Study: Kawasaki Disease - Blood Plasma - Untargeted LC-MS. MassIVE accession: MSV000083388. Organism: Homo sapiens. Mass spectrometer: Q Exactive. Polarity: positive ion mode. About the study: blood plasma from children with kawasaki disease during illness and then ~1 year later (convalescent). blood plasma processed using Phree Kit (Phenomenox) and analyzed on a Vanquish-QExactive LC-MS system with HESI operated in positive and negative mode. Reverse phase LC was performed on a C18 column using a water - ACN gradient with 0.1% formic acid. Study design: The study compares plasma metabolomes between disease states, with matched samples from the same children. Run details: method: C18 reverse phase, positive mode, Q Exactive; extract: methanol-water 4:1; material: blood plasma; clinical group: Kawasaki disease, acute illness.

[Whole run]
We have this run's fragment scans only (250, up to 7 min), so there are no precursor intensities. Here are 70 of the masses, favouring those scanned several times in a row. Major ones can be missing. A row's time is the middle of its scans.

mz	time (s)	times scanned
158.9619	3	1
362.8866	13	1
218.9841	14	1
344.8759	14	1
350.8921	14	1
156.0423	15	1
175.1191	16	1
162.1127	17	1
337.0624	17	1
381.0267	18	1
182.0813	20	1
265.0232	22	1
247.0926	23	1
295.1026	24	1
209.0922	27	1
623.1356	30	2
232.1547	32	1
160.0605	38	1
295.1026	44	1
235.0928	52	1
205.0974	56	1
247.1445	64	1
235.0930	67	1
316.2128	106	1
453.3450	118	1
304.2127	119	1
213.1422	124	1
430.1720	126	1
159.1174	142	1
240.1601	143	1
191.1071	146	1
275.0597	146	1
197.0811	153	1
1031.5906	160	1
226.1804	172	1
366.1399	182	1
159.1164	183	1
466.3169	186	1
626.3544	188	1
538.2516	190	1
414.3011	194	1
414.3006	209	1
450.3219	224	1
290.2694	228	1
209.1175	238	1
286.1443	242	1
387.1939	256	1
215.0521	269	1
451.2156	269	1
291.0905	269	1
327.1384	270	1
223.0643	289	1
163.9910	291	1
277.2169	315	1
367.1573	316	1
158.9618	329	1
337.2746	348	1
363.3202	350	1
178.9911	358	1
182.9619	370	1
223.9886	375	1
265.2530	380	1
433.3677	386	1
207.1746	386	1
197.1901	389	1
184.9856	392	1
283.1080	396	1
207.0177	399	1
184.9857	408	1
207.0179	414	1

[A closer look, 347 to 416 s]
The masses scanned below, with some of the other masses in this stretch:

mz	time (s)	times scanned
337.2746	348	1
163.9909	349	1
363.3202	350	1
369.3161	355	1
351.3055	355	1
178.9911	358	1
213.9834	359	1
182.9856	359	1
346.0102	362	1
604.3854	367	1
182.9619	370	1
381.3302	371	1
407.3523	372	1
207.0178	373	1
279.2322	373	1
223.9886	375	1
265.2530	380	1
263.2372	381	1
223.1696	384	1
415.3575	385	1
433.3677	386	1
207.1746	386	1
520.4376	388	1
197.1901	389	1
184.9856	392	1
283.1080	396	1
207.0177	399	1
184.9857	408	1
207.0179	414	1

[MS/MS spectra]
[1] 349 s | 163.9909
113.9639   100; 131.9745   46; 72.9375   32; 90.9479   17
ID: Likely inorganic or metal-containing ion.

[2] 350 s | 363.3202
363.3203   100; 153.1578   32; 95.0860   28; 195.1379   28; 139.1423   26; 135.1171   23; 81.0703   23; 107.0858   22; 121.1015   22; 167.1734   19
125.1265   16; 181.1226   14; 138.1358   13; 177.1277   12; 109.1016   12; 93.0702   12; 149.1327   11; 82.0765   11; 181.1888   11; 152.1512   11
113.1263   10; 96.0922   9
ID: Low-mass fragments fit 149.1327 C11H17+, 135.1171 C10H15+, 121.1015 C9H13+, 109.1016 C8H13+, 107.0858 C8H11+, 95.0860 C7H11+, 93.0702 C7H9+, 81.0703 C6H9+. Formula: undetermined. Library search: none.

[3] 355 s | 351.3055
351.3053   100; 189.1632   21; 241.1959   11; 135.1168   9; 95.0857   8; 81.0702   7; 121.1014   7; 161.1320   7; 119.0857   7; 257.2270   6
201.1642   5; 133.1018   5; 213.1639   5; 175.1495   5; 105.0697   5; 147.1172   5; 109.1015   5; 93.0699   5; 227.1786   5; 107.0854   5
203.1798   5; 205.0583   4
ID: Tentative composition C26H39+.
Peak formulas, by exact mass:
- 81.0702 = C6H9+
- 93.0699 = C7H9+
- 95.0857 = C7H11+
- 105.0697 = C8H9+
- 107.0854 = C8H11+
- 109.1015 = C8H13+
- 119.0857 = C9H11+
- 121.1014 = C9H13+
- 133.1018 = C10H13+
- 135.1168 = C10H15+
- 147.1172 = C11H15+
- 161.1320 = C12H17+
- 189.1632 = C14H21+
- 201.1642 = C15H21+
- 203.1798 = C15H23+
- 213.1639 = C16H21+
- 241.1959 = C18H25+
- 257.2270 = C19H29+ loss of C7H10
- 351.3053 = C26H39+ (precursor)

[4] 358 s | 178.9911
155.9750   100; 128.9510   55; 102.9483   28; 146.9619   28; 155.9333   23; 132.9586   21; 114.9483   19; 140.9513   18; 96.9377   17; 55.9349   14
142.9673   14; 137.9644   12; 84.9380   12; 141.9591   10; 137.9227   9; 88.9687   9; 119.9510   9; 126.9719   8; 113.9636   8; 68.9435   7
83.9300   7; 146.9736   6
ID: Likely inorganic or metal-containing ion.

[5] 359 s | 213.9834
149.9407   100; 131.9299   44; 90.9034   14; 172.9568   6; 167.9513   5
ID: Likely inorganic or metal-containing ion.

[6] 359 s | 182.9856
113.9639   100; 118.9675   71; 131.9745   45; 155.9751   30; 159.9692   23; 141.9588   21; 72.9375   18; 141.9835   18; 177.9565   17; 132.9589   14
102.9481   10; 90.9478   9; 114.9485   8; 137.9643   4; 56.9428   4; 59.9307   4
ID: Likely inorganic or metal-containing ion.

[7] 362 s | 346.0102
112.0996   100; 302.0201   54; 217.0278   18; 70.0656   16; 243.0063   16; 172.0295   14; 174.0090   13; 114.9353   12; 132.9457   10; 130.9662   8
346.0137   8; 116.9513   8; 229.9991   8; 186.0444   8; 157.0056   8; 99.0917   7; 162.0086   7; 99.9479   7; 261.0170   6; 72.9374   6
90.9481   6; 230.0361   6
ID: Neutral losses: CO2 to 302.0201. Low-mass fragments fit 99.0917 C5H11N2+, 70.0656 C4H8N+. Formula: undetermined. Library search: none.

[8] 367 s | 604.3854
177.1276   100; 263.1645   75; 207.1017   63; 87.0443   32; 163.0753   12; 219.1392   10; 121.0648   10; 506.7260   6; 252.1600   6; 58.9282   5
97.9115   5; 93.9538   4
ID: Likely Cc1cc(CCC(=O)OCCOCCOCCOC(=O)CCc2cc(C)c(O)c(C(C)(C)C)c2)cc(C(C)(C)C)c1O (C34H50O8, [M+NH4]+). Class: Benzene and substituted derivatives.
Ranked candidates for C34H50O8 [M+NH4]+:
- Cc1cc(CCC(=O)OCCOCCOCCOC(=O)CCc2cc(C)c(O)c(C(C)(C)C)c2)cc(C(C)(C)C)c1O, p=0.84
- something else, p=0.16
Peak formulas, by exact mass:
- 87.0443 = C4H7O2+
- 121.0648 = C8H9O+
- 163.0753 = C10H11O2+
- 177.1276 = C12H17O+ from *Cc1cc(C)c(O)c(C(C)(C)C)c1
- 207.1017 = C12H15O3+
- 219.1392 = C14H19O2+ from *C(=O)CCc1cc(C)c(O)c(C(C)(C)C)c1
- 252.1600 = C14H22NO3+
- 263.1645 = C16H23O3+ from *CCOC(=O)CCc1cc(C)c(O)c(C(C)(C)C)c1

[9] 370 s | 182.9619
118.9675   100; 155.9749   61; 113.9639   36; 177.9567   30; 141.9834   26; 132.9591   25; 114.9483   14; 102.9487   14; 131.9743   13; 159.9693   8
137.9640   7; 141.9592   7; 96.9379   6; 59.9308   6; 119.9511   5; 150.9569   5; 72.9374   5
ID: Likely inorganic or metal-containing ion.

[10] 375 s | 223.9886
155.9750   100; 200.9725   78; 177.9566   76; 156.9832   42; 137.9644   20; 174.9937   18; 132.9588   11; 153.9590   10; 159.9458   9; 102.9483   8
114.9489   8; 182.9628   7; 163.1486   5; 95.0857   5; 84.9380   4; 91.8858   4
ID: Likely inorganic or metal-containing ion.

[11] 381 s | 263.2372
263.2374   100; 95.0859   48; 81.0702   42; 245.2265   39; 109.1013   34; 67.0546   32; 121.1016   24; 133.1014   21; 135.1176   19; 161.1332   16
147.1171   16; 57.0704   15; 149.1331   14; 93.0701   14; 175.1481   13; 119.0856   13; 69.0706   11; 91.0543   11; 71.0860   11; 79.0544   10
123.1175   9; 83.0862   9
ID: Composition C18H31O+; not identified further. Class: Fatty Acyls.
Peak formulas, by exact mass:
- 57.0704 = C4H9+
- 67.0546 = C5H7+
- 69.0706 = C5H9+
- 71.0860 = C5H11+
- 79.0544 = C6H7+
- 81.0702 = C6H9+
- 83.0862 = C6H11+
- 91.0543 = C7H7+
- 93.0701 = C7H9+
- 95.0859 = C7H11+
- 109.1013 = C8H13+
- 119.0856 = C9H11+
- 121.1016 = C9H13+
- 123.1175 = C9H15+
- 133.1014 = C10H13+
- 135.1176 = C10H15+
- 147.1171 = C11H15+
- 149.1331 = C11H17+
- 161.1332 = C12H17+
- 175.1481 = C13H19+ loss of C5H12O
- 245.2265 = C18H29+ loss of H2O
- 263.2374 = C18H31O+ (precursor)

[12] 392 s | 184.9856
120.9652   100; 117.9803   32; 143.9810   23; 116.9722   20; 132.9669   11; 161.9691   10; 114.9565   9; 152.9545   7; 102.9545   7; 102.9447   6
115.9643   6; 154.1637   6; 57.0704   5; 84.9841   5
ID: Likely inorganic or metal-containing ion. A better scan would help confirm this.

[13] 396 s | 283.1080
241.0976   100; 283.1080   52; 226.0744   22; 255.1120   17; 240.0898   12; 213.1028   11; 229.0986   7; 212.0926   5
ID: Tentative composition C16H15N2O3+. This spectrum alone may not be enough to confirm it.
Peak formulas, by exact mass:
- 213.1028 = C13H13N2O+ loss of C3H2O2
- 226.0744 = C13H10N2O2+•
- 240.0898 = C14H12N2O2+•
- 241.0976 = C14H13N2O2+ loss of C2H2O
- 283.1080 = C16H15N2O3+ (precursor)

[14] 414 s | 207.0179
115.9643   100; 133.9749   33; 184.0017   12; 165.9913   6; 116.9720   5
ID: Likely inorganic or metal-containing ion.

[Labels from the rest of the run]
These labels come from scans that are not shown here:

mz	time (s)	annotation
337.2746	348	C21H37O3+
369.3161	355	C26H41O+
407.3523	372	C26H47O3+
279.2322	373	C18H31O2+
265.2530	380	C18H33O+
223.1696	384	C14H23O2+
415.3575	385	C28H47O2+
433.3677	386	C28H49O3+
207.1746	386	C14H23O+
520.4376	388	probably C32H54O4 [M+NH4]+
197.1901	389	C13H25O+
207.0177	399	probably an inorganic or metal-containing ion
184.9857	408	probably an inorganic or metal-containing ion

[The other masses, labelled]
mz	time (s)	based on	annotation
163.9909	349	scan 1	probably an inorganic or metal-containing ion
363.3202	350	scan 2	unknown
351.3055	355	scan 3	tentatively C26H39+
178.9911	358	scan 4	probably an inorganic or metal-containing ion
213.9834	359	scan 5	probably an inorganic or metal-containing ion
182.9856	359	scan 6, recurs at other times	probably an inorganic or metal-containing ion (perhaps background, or a peak's tail)
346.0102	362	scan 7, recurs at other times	unknown (perhaps background, or a peak's tail)
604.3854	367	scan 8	likely Cc1cc(CCC(=O)OCCOCCOCCOC(=O)CCc2cc(C)c(O)c(C(C)(C)C)c2)cc(C(C)(C)C)c1O, C34H50O8 [M+NH4]+, usually a lab contaminant
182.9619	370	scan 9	probably an inorganic or metal-containing ion
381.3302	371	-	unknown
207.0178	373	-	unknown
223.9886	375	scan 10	probably an inorganic or metal-containing ion
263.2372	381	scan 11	C18H31O+
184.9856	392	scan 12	probably an inorganic or metal-containing ion
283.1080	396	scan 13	tentatively C16H15N2O3+
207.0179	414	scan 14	probably an inorganic or metal-containing ion